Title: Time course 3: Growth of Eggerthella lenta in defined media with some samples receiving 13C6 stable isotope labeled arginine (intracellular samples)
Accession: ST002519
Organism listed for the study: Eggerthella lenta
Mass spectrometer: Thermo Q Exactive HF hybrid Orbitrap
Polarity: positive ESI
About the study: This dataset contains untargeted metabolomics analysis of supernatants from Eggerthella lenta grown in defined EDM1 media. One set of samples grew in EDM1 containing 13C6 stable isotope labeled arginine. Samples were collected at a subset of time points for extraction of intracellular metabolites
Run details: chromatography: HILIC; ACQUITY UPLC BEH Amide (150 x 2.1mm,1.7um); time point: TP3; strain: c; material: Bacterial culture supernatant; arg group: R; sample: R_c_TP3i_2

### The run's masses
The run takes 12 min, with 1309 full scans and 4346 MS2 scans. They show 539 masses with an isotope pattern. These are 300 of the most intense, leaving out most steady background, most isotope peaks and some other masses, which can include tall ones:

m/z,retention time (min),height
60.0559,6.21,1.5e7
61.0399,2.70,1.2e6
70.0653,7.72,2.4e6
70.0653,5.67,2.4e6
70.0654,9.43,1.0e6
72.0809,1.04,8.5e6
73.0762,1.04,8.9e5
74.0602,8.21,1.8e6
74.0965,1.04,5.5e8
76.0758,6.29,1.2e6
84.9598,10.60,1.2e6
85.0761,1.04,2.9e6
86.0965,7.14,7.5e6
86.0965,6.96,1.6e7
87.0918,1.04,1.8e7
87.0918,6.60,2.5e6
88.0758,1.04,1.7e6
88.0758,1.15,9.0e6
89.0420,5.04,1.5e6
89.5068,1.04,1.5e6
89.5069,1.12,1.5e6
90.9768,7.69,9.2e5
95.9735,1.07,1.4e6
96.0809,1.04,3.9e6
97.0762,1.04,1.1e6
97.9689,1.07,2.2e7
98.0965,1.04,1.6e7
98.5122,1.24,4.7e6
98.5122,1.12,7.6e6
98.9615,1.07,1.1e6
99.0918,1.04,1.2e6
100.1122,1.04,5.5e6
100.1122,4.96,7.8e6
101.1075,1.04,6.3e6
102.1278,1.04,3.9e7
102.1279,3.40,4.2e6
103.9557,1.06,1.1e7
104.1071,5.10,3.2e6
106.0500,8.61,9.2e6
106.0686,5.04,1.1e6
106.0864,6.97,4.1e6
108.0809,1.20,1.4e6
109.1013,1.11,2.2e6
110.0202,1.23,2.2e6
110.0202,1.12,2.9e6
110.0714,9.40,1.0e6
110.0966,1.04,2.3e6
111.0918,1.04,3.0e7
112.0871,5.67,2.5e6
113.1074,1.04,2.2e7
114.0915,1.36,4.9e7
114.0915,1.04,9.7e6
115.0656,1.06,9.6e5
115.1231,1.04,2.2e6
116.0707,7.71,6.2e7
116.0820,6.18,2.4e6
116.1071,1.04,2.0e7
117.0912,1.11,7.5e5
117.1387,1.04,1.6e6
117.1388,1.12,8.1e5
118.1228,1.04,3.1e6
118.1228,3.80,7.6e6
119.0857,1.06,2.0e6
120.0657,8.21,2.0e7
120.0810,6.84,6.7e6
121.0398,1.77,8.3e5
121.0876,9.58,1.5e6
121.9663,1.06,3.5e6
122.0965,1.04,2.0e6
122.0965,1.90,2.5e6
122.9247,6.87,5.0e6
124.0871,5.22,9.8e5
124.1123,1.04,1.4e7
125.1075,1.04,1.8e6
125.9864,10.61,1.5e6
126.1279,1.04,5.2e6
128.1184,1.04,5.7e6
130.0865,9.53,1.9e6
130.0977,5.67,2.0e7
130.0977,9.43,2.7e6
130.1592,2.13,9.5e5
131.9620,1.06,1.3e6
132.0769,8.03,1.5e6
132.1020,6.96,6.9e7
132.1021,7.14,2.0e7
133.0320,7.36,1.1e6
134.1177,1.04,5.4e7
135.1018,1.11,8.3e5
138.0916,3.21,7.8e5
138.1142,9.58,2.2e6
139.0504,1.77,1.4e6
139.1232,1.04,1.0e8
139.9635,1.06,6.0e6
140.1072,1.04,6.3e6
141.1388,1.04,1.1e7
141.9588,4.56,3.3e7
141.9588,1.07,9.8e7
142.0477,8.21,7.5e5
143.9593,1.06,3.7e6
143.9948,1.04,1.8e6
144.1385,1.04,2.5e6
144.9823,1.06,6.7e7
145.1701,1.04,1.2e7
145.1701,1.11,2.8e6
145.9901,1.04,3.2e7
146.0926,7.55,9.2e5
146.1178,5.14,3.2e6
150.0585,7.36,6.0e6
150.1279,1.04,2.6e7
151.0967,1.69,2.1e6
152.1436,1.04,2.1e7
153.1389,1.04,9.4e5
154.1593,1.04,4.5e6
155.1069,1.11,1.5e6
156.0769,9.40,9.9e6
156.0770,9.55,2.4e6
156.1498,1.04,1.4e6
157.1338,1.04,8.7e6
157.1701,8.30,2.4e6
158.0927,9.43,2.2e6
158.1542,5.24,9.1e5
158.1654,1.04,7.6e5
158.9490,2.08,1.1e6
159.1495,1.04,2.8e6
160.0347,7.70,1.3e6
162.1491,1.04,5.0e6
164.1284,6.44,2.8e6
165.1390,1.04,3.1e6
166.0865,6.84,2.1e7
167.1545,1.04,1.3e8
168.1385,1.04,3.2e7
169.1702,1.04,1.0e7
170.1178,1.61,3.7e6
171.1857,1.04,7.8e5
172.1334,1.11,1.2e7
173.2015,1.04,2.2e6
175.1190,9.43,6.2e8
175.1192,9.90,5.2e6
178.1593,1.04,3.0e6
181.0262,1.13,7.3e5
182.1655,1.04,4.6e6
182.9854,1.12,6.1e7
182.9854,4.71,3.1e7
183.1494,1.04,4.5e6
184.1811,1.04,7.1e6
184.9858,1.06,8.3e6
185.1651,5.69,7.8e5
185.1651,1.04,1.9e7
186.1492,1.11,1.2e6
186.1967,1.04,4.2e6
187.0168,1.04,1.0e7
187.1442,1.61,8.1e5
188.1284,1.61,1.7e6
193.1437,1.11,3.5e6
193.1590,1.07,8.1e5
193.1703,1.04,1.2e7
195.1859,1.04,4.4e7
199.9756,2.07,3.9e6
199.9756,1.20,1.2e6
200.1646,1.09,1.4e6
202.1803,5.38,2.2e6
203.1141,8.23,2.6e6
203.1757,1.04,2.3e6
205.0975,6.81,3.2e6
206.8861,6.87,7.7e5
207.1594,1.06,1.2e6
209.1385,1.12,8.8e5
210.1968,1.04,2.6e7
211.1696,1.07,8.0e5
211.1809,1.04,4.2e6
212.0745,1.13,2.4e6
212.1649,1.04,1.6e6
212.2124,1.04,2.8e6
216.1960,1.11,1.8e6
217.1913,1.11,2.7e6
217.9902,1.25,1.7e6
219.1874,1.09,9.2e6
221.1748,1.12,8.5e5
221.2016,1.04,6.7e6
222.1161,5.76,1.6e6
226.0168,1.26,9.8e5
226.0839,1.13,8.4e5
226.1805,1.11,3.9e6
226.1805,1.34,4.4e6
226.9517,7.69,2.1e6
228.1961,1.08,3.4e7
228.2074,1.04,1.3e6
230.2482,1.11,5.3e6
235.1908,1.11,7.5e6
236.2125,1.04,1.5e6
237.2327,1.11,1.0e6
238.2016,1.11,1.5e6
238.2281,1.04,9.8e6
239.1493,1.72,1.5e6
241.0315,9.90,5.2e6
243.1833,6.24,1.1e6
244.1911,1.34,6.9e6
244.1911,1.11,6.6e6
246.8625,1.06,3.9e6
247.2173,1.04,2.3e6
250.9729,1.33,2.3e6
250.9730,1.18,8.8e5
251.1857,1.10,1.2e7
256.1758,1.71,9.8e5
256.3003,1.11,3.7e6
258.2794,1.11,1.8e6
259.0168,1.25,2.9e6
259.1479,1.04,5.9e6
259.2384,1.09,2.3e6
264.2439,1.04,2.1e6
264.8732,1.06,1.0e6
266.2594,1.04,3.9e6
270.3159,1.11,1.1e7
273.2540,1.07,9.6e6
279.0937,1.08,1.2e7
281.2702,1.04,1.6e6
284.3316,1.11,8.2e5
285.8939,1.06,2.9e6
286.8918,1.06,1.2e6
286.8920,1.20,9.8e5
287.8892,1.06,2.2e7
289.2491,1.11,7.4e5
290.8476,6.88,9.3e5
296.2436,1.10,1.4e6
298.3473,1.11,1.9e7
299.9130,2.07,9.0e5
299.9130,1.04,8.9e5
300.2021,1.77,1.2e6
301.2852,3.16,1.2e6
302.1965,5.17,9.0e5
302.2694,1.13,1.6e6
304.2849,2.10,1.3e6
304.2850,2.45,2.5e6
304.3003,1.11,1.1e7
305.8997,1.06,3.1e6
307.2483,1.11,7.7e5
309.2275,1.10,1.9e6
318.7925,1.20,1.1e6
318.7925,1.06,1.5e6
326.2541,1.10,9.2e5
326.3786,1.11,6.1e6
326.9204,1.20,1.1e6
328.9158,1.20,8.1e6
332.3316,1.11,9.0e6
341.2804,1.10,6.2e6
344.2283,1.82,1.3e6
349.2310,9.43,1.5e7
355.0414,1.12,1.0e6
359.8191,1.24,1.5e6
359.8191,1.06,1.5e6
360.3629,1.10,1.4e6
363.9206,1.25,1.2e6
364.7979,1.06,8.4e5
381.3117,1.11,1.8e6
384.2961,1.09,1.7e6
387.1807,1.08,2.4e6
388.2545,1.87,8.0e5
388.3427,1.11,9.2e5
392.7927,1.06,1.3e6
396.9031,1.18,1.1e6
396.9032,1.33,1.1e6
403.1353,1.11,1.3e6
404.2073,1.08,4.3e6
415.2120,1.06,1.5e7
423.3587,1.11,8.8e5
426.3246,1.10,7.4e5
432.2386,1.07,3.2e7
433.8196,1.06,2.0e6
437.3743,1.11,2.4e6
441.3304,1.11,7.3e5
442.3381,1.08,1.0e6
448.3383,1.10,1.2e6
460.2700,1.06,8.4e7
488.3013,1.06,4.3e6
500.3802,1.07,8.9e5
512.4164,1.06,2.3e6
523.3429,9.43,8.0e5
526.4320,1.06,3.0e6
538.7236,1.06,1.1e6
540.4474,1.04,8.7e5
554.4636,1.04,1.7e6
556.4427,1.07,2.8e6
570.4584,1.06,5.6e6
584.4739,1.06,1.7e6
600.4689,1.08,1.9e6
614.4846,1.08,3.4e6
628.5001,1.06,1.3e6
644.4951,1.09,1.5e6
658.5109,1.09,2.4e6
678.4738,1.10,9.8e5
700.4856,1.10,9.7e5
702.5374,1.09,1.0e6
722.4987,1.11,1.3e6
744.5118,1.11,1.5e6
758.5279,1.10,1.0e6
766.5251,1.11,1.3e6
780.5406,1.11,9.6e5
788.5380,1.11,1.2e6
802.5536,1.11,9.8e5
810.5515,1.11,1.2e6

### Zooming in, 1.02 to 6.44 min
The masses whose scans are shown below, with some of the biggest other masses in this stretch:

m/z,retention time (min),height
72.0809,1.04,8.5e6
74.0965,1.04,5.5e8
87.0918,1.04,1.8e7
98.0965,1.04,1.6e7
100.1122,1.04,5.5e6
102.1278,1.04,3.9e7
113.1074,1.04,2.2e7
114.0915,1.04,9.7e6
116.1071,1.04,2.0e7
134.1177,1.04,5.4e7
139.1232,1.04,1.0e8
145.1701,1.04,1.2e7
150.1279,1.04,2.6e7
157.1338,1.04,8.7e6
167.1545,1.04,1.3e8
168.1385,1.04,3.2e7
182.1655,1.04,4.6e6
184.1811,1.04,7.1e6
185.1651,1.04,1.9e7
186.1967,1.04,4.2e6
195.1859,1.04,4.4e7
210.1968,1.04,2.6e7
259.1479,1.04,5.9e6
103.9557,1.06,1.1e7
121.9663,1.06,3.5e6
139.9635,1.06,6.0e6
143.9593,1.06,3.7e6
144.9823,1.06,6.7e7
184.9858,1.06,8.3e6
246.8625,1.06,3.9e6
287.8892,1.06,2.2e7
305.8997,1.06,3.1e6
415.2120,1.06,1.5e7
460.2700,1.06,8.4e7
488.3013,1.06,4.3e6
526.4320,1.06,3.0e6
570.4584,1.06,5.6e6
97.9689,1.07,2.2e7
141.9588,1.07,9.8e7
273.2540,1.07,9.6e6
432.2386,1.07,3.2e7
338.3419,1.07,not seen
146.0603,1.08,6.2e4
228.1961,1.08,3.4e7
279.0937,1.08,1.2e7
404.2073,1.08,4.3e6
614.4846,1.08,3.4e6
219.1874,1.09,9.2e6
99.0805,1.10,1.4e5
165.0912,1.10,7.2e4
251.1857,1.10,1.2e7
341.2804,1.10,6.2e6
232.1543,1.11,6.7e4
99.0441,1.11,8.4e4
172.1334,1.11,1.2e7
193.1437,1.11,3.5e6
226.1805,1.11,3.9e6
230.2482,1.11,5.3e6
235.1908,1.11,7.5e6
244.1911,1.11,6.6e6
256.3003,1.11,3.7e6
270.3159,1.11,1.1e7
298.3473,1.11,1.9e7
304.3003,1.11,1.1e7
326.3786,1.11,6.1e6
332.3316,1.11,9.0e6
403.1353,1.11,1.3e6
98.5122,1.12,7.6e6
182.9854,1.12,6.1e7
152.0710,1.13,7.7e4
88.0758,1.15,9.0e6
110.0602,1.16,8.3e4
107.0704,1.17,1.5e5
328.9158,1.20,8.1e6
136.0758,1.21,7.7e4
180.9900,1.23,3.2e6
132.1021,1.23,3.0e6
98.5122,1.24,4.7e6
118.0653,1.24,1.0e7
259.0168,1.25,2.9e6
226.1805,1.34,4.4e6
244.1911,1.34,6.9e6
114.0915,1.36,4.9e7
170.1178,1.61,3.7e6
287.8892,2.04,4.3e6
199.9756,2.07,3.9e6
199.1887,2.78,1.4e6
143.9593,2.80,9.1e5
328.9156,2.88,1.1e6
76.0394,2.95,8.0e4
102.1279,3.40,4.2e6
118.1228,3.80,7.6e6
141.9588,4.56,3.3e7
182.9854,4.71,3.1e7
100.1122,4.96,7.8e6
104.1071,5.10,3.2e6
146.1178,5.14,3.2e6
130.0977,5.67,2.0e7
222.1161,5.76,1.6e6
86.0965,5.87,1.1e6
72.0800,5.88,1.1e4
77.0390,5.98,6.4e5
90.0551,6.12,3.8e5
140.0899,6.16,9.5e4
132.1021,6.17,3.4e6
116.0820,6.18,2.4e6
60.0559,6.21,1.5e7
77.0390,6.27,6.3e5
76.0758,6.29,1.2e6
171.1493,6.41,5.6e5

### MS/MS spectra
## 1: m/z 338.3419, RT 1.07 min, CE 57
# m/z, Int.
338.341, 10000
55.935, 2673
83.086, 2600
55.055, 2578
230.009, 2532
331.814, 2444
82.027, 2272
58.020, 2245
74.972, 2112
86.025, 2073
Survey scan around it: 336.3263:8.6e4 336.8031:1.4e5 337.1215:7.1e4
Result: Composition C22H44NO+; not identified further. A better scan would help confirm this. Much of the strong signal is not assigned to this ion.

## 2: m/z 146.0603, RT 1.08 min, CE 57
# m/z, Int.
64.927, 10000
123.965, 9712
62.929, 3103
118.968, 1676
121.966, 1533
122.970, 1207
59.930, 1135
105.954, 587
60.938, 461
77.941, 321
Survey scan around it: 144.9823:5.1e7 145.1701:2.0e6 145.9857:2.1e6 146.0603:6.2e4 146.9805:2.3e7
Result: Reads as inorganic or metal-containing ion. Confidence 0.80. The spectrum may be mixed.

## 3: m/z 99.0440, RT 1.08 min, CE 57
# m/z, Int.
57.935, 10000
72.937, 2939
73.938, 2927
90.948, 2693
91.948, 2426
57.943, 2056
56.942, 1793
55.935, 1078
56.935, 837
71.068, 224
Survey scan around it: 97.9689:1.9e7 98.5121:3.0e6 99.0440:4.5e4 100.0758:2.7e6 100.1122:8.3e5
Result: Reads as inorganic or metal-containing ion. Confidence 0.80. The spectrum may be mixed.

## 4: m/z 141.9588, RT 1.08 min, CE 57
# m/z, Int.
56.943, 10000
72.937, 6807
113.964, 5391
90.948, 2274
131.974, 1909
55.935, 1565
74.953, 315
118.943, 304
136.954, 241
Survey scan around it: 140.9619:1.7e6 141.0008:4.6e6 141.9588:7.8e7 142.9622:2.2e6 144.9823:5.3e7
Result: Reads as inorganic or metal-containing ion. Confidence 0.80.

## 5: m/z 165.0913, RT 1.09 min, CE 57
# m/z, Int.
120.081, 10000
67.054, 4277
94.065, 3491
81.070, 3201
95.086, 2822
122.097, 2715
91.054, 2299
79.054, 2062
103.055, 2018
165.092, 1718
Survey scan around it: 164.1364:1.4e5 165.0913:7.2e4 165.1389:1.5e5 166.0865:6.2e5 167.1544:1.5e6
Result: Low-mass fragments fit 120.081 C8H10N+, 103.055 C8H7+, 95.086 C7H11+, 94.065 C6H8N+, 91.054 C7H7+, 81.070 C6H9+, 79.054 C6H7+, 67.054 C5H7+. No formula scored well. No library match. The spectrum may be mixed.

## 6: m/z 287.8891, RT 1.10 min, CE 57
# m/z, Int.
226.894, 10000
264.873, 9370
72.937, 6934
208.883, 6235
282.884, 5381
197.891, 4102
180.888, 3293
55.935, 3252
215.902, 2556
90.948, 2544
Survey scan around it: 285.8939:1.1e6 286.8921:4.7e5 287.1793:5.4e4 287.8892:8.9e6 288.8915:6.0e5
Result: Reads as inorganic or metal-containing ion. Confidence 0.80.

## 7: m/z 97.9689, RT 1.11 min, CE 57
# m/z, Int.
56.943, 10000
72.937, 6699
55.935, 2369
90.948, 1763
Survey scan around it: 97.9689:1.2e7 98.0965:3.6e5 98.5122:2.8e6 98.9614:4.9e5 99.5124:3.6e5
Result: Reads as inorganic or metal-containing ion. Confidence 0.80.

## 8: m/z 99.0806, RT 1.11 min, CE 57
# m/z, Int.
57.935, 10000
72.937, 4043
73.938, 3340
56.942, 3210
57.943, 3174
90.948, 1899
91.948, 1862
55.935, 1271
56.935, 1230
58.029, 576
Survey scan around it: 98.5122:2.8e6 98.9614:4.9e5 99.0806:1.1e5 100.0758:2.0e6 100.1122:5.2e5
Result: Reads as inorganic or metal-containing ion. Confidence 0.80. The spectrum may be mixed.

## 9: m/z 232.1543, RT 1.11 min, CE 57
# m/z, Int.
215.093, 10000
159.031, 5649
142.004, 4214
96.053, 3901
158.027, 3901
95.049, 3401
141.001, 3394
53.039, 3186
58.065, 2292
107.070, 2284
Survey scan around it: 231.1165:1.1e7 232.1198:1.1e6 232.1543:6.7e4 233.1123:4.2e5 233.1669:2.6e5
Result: Ion formula probably C11H22NO4+. A better scan would help confirm this. Much of the strong signal is not assigned to this ion. The spectrum may be mixed.

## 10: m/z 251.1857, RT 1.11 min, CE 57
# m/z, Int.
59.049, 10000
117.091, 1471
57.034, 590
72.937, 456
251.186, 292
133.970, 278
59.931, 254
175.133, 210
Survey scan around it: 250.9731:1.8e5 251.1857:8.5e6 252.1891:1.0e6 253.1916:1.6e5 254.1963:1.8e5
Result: [M+H]+ of C12H26O5; best candidate, uncertain: Tetrapropylene glycol, CC(O)COC(C)COC(C)COC(C)CO. Confidence 0.52. Likely class: Organooxygen compounds.
Peak assignments:
57.034: C3H5O+
59.049: C3H7O+
117.091: C6H13O2+
251.186: precursor
Ranked candidates for C12H26O5 [M+H]+:
Tetrapropylene glycol, CC(O)COC(C)COC(C)COC(C)CO (52%)
CC(O)COCC(C)OC(C)COCC(C)O (7%)
1-[2-[2-(2-hydroxypropoxy)propoxy]propoxy]propan-2-ol, CC(O)COCC(C)OCC(C)OCC(C)O (6%)
3-[3-[3-(3-hydroxypropoxy)propoxy]propoxy]propan-1-ol, OCCCOCCCOCCCOCCCO (4%)
none of these (31%)

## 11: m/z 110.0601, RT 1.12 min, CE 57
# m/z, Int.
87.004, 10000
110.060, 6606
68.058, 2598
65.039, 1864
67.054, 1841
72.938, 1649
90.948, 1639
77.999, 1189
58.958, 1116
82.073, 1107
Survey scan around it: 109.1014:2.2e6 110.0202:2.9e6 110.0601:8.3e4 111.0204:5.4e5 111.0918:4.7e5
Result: Ion formula probably C6H8NO+. Much of the strong signal is not assigned to this ion. The spectrum may be mixed.

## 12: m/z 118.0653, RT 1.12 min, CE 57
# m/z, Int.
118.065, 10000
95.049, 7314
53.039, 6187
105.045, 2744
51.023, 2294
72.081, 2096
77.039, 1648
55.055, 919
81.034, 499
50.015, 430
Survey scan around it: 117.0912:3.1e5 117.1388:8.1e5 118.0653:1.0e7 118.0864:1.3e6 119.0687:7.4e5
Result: Composition C8H8N+; not identified further.

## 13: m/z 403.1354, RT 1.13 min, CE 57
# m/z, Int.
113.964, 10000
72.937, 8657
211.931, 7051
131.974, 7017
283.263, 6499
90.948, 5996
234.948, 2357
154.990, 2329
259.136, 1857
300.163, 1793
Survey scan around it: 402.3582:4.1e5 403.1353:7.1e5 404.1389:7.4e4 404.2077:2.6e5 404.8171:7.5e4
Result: Likely iron adduct ion: FeC16H31N2O4S+. Confidence 0.72.

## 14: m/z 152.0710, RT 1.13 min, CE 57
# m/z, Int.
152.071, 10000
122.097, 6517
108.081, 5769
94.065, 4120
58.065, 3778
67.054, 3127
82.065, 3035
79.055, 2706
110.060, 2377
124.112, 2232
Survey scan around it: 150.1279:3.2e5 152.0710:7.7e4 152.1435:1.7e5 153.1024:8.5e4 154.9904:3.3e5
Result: Likely formula C8H9NO2 ([M+H]+, ion C8H10NO2+). Confidence 0.80. The spectrum may be mixed.
Peak assignments:
67.054: C5H7+ (loss of C3H3NO2)
79.055: C6H7+ (loss of C2H3NO2)
82.065: C5H8N+ (loss of C3H2O2)
94.065: C6H8N+ (loss of C2H2O2)
108.081: C7H10N+ (loss of CO2)
110.060: C6H8NO+ (loss of C2H2O)
152.071: precursor
Ranked candidates for C8H9NO2 [M+H]+:
1,2,3,6-Tetrahydrophthalimide, O=C1NC(=O)C2CC=CCC12 (22%)
6-methyl-1,4-dihydropyrrolo[2,1-c][1,4]oxazin-3-one, Cc1ccc2n1CC(=O)OC2 (3%)
none of these (75%)

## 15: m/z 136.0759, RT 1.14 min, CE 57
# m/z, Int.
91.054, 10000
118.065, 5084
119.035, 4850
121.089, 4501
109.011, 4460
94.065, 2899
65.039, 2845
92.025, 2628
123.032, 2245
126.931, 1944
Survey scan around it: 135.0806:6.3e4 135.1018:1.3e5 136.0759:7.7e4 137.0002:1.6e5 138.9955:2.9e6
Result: Composition C8H10NO+; not identified further. The spectrum may be mixed.

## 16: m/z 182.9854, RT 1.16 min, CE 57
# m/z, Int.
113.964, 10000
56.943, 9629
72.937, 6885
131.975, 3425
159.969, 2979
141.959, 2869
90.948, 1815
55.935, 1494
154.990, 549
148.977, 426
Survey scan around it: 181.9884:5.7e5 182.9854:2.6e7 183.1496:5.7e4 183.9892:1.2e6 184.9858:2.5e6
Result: Reads as inorganic or metal-containing ion. Confidence 0.80.

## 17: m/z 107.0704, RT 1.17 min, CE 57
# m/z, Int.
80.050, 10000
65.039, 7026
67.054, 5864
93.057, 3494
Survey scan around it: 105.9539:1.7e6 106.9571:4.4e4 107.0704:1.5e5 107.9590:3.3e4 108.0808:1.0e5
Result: Ion formula probably C4H11O3+. A better scan would help confirm this. Much of the strong signal is not assigned to this ion.

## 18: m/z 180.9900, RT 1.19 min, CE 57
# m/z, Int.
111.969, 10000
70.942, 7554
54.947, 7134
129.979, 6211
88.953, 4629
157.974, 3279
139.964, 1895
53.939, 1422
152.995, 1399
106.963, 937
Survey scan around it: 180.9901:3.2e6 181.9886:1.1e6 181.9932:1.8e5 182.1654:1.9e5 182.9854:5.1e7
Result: Reads as inorganic or metal-containing ion. Confidence 0.80.

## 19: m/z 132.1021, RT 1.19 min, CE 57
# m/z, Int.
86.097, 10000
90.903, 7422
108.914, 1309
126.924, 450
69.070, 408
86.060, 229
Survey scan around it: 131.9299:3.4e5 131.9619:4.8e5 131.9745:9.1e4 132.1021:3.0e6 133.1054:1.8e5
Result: Tentatively Leucine, CC(C)CC(N)C(=O)O or a related isomer (C6H13NO2, [M+H]+). Confidence 0.55. Likely class: Carboxylic acids and derivatives.
Peak assignments:
69.070: C5H9+ (loss of CH5NO2)
86.097: C5H12N+ (loss of CH2O2)

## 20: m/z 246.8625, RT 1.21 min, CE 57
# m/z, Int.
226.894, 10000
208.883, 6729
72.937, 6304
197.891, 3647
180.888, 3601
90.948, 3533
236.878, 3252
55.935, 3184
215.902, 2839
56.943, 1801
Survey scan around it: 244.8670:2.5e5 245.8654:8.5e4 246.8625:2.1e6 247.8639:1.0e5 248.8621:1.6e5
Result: Reads as inorganic or metal-containing ion. Confidence 0.80.

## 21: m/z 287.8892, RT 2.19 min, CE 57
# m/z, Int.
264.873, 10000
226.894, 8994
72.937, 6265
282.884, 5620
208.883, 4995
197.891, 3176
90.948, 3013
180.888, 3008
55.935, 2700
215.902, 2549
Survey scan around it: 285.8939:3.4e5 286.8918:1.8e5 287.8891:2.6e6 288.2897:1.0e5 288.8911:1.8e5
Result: Reads as inorganic or metal-containing ion. Confidence 0.80.

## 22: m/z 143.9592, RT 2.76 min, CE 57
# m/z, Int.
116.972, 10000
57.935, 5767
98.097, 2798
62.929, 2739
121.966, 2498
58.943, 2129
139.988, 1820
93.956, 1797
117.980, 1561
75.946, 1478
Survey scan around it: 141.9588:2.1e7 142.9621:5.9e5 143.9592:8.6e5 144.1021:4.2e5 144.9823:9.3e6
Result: Reads as inorganic or metal-containing ion. Confidence 0.80.

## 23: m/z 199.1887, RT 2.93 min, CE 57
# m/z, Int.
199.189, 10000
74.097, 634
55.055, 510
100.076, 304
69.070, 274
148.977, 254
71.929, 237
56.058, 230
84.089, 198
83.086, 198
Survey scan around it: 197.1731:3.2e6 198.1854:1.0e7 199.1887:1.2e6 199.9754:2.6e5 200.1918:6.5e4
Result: Low-mass fragments fit 74.097 C4H12N+. No formula scored well. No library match.

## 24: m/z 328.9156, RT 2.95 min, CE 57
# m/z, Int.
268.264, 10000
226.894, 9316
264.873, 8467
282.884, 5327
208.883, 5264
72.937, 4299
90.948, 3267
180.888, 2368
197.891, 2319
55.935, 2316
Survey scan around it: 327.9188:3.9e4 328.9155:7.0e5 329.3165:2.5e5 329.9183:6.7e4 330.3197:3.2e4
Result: Reads as inorganic or metal-containing ion. Confidence 0.80.

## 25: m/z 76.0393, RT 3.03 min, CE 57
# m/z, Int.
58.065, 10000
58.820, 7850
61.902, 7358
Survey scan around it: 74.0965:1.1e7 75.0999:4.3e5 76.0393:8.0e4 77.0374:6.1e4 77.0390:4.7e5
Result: Ion formula probably C2H6NO2+. A better scan would help confirm this. Much of the strong signal is not assigned to this ion.

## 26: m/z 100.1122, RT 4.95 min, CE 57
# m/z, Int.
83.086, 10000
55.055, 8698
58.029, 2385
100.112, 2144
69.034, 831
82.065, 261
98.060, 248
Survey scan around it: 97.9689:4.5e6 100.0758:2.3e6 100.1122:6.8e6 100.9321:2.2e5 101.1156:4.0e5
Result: Composition C6H14N+; not identified further. Confidence 1.00.
Peak assignments:
55.055: C4H7+ (loss of C2H7N)
83.086: C6H11+ (loss of NH3)
100.112: precursor

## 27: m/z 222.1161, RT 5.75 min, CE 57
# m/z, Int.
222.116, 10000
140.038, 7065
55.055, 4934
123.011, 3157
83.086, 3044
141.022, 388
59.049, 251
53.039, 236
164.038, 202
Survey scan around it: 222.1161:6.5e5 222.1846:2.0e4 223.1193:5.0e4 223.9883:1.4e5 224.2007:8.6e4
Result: Composition C9H20NO3S+; not identified further. Confidence 1.00. Likely class: Organic sulfonic acids and derivatives.
Peak assignments:
55.055: C4H7+
83.086: C6H11+
123.011: C3H7O3S+ (loss of C6H13N)
140.038: C3H10NO3S+ (loss of C6H10)
222.116: precursor

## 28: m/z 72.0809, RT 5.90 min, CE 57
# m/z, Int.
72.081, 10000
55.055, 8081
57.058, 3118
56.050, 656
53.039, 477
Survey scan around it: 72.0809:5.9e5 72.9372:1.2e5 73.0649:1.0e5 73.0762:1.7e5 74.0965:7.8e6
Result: Likely formula C4H9N ([M+H]+, ion C4H10N+). Confidence 0.92.
Peak assignments:
55.055: C4H7+ (loss of NH3)
56.050: C3H6N+ (loss of CH4)
72.081: precursor
Ranked candidates:
Pyrrolidine, C1CCNC1 as [M+H]+ (42%)
1-amino-2-methylpropan-2-ol, CC(C)(O)CN as [M+H-H2O]+ (5%)
none of these (53%)

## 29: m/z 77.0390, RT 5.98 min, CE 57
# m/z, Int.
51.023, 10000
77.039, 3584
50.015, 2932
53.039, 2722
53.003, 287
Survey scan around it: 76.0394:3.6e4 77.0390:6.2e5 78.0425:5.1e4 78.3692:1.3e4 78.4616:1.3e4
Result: [M+H-H2O]+ of C6H6O; best candidate, uncertain: Phenol, Oc1ccccc1. Confidence 0.67.
Peak assignments:
50.015: C4H2+•
51.023: C4H3+ (loss of C2H2)
77.039: precursor
Ranked candidates for C6H6O [M+H-H2O]+:
Phenol, Oc1ccccc1 (67%)
none of these (33%)

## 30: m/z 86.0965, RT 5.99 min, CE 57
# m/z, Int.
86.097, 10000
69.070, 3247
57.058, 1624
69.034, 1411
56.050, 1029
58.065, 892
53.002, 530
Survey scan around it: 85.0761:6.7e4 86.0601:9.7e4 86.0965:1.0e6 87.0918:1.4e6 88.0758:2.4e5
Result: Likely formula C5H11N ([M+H]+, ion C5H12N+). Confidence 0.80.
Peak assignments:
56.050: C3H6N+ (loss of C2H6)
58.065: C3H8N+ (loss of C2H4)
69.070: C5H9+ (loss of NH3)
86.097: precursor
Ranked candidates for C5H11N [M+H]+:
pentan-2-imine, CCCC(C)=N (7%)
Piperidine, C1CCNCC1 (7%)
none of these (86%)

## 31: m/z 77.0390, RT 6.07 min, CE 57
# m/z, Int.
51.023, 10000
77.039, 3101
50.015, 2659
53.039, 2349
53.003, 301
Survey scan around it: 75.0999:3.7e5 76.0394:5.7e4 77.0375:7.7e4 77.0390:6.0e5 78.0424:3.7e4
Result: [M+H-H2O]+ of C6H6O; best candidate, uncertain: Phenol, Oc1ccccc1. Confidence 0.61.
Peak assignments:
50.015: C4H2+•
51.023: C4H3+ (loss of C2H2)
77.039: precursor
Ranked candidates for C6H6O [M+H-H2O]+:
Phenol, Oc1ccccc1 (61%)
none of these (39%)

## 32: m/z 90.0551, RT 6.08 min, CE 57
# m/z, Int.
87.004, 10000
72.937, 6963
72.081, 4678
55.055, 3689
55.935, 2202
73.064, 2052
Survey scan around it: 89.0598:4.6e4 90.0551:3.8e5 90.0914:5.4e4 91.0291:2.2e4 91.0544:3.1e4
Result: Ion formula probably C3H8NO2+. Much of the strong signal is not assigned to this ion.

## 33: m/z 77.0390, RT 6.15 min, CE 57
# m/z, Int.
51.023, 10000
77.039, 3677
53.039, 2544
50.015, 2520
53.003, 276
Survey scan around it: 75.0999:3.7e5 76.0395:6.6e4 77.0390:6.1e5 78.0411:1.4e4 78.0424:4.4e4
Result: Ion formula probably C6H5+. Confidence 0.67.
Peak assignments:
50.015: C4H2+•
51.023: C4H3+ (loss of C2H2)
77.039: precursor
Ranked candidates for C6H6O [M+H-H2O]+:
Phenol, Oc1ccccc1 (39%)
none of these (61%)

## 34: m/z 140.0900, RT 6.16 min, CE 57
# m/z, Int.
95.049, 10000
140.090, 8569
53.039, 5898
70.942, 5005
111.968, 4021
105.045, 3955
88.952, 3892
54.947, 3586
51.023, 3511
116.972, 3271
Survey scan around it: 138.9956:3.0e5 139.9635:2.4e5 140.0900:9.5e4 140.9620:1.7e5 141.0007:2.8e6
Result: No formula scored well. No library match. The spectrum may be mixed.

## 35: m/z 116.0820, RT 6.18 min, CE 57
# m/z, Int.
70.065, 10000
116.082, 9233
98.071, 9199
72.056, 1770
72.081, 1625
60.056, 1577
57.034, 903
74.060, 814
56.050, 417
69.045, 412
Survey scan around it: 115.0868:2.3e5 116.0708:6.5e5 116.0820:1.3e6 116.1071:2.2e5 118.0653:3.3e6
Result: Likely formula C4H9N3O ([M+H]+, ion C4H10N3O+). Confidence 0.71.
Peak assignments:
56.050: C3H6N+ (loss of CH4N2O)
57.034: C3H5O+ (loss of CH5N3)
69.045: C3H5N2+ (loss of CH5NO)
74.060: C3H8NO+ (loss of CH2N2)
98.071: C4H8N3+ (loss of H2O)
116.082: precursor
Ranked candidates for C4H9N3O [M+H]+:
2-amino-1,4,5,6-tetrahydropyrimidin-6-ol, NC1=NCCC(O)N1 (34%)
2-(3-oxopropyl)guanidine, NC(N)=NCCC=O (4%)
none of these (62%)

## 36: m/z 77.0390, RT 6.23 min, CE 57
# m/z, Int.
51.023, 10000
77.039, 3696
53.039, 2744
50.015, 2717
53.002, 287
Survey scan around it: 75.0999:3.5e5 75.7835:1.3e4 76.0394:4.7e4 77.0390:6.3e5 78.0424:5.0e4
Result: Composition C6H5+; not identified further. Possibly formed in the source. Confidence 0.91.
Peak assignments:
50.015: C4H2+•
51.023: C4H3+ (loss of C2H2)
77.039: precursor

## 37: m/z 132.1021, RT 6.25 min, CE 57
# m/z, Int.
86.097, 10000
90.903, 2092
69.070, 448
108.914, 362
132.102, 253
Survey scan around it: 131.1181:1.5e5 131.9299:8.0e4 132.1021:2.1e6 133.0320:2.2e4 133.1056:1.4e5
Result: Tentatively Leucine, CC(C)CC(N)C(=O)O or a related isomer (C6H13NO2, [M+H]+). Confidence 0.55. Likely class: Carboxylic acids and derivatives.
Peak assignments:
69.070: C5H9+ (loss of CH5NO2)
86.097: C5H12N+ (loss of CH2O2)
132.102: precursor

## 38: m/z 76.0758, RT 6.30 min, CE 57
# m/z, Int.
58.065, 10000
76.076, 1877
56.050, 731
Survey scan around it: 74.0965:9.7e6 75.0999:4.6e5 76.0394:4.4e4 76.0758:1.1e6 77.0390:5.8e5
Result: [M+H]+ of C3H9NO, probably N-Methylethanolamine, CNCCO. Confidence 0.74. Likely class: Organonitrogen compounds.
Peak assignments:
58.065: C3H8N+ (loss of H2O)
76.076: precursor
Ranked candidates for C3H9NO [M+H]+:
N-Methylethanolamine, CNCCO (74%)
Trimethylamine N-oxide, C[N+](C)(C)[O-] (4%)
none of these (22%)

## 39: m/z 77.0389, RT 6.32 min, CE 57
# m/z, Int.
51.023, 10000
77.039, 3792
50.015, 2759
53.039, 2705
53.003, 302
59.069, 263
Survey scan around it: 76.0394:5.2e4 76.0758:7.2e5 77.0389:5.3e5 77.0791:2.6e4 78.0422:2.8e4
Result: Ion formula probably C6H5+. Possibly formed in the source. Confidence 0.67.
Peak assignments:
50.015: C4H2+•
51.023: C4H3+ (loss of C2H2)
77.039: precursor

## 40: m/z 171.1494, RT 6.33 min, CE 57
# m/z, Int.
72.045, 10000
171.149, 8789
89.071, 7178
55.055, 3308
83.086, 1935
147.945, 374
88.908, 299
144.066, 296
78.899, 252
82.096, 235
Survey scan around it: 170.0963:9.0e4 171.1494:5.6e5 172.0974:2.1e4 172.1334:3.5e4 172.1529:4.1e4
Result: [M+H]+ of C9H18N2O; best candidate, uncertain: 3-Cyclohexyl-1,1-dimethylurea, CN(C)C(=O)NC1CCCCC1. Confidence 0.59.
Peak assignments:
55.055: C4H7+
72.045: C3H6NO+ (loss of C6H13N)
83.086: C6H11+ (loss of C3H8N2O)
89.071: C3H9N2O+ (loss of C6H10)
171.149: precursor
Ranked candidates for C9H18N2O [M+H]+:
3-Cyclohexyl-1,1-dimethylurea, CN(C)C(=O)NC1CCCCC1 (59%)
none of these (41%)

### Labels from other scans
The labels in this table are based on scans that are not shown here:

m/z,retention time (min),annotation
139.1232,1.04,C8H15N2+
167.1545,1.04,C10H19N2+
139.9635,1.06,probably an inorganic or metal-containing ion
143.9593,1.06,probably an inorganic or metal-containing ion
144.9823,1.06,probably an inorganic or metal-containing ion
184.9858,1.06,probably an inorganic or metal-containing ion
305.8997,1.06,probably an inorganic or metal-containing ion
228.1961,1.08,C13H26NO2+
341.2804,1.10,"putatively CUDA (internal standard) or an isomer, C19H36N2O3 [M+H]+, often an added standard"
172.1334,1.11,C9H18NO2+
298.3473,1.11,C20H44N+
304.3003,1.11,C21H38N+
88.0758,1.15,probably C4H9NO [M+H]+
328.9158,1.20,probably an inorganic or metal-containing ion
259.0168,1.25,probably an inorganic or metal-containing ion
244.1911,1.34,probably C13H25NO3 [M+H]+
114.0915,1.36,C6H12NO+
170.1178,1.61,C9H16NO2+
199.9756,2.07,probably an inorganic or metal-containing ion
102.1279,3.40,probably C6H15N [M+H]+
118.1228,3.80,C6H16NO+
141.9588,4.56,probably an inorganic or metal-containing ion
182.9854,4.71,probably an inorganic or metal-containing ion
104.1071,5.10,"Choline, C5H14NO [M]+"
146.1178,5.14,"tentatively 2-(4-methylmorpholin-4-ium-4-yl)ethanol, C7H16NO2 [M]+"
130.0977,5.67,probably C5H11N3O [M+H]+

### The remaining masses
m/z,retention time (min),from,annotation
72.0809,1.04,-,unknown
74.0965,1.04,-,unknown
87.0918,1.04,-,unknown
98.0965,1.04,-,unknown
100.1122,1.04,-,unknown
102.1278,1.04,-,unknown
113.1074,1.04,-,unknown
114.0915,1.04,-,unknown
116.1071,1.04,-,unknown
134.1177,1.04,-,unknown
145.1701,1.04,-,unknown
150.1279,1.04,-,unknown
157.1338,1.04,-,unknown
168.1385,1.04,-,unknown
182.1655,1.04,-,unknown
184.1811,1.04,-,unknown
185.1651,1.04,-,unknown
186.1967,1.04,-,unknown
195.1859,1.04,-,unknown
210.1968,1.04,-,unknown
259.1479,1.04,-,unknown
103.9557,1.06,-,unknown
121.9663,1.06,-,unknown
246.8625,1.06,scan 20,probably an inorganic or metal-containing ion
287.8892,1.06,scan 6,probably an inorganic or metal-containing ion
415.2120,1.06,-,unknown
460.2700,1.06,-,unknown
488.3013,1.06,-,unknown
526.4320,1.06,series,"likely a PEG-type polymer or detergent, in a series with steps of C2H4O"
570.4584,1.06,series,"likely a PEG-type polymer or detergent, in a series with steps of C2H4O"
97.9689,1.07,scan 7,probably an inorganic or metal-containing ion
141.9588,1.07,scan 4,probably an inorganic or metal-containing ion
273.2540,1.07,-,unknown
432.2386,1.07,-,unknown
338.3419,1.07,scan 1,"probably C22H44NO+ (the spectrum may be mixed) (not in the survey scan, so doubtful)"
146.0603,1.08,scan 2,probably an inorganic or metal-containing ion
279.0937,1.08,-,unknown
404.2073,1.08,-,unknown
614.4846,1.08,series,"likely a PEG-type polymer or detergent, in a series with steps of C2H4O"
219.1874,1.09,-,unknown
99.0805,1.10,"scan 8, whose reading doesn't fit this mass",unknown
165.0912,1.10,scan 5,unknown
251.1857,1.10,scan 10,"tentatively Tetrapropylene glycol, C12H26O5 [M+H]+, usually a lab contaminant"
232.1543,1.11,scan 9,tentatively C11H22NO4+ (the spectrum may be mixed)
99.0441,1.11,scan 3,probably an inorganic or metal-containing ion
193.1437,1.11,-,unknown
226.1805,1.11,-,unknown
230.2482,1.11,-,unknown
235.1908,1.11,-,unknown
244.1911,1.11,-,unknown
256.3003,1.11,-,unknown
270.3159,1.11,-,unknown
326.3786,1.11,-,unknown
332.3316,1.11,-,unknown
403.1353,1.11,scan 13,probably an iron adduct ion
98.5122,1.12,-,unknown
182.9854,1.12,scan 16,probably an inorganic or metal-containing ion
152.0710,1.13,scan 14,probably C8H9NO2 [M+H]+ (the spectrum may be mixed)
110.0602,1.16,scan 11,tentatively C6H8NO+ (the spectrum may be mixed)
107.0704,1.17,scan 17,tentatively C4H11O3+ (the spectrum may be mixed)
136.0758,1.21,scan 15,probably C8H10NO+ (the spectrum may be mixed)
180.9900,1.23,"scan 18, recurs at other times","probably an inorganic or metal-containing ion (perhaps background, or a peak's tail)"
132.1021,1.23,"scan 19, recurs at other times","tentatively Leucine or an isomer, C6H13NO2 [M+H]+ (perhaps background, or a peak's tail)"
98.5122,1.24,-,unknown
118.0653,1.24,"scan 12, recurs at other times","probably C8H8N+ (perhaps background, or a peak's tail)"
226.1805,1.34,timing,probably [M+H-H2O]+ of the molecule that gives 244.1911 (C13H25NO3)
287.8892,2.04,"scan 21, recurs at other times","probably an inorganic or metal-containing ion (perhaps background, or a peak's tail)"
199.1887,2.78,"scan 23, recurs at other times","unknown (perhaps background, or a peak's tail)"
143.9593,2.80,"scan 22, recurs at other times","probably an inorganic or metal-containing ion (perhaps background, or a peak's tail)"
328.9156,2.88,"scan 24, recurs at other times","probably an inorganic or metal-containing ion (perhaps background, or a peak's tail)"
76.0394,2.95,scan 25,tentatively C2H6NO2+ (the spectrum may be mixed)
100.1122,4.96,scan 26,C6H14N+
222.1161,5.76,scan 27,C9H20NO3S+
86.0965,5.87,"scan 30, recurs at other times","probably C5H11N [M+H]+ (perhaps background, or a peak's tail)"
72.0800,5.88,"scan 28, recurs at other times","probably C4H9N [M+H]+ (perhaps background, or a peak's tail)"
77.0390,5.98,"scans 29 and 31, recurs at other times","tentatively Phenol, C6H6O [M+H-H2O]+ (perhaps background, or a peak's tail)"
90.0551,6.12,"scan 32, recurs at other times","tentatively C3H8NO2+ (the spectrum may be mixed) (perhaps background, or a peak's tail)"
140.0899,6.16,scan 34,unknown
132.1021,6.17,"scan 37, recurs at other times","tentatively Leucine or an isomer, C6H13NO2 [M+H]+ (perhaps background, or a peak's tail)"
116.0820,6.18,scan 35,probably C4H9N3O [M+H]+
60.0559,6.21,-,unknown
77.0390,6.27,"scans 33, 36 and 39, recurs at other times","tentatively C6H5+ (perhaps background, or a peak's tail)"
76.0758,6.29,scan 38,"likely N-Methylethanolamine, C3H9NO [M+H]+"
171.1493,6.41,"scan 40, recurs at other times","tentatively 3-Cyclohexyl-1,1-dimethylurea, C9H18N2O [M+H]+ (perhaps background, or a peak's tail)"

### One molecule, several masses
- At 1.34 min, 2 masses probably come from one molecule, C13H25NO3: 244.1911 [M+H]+ and 226.1805 [M+H-H2O]+.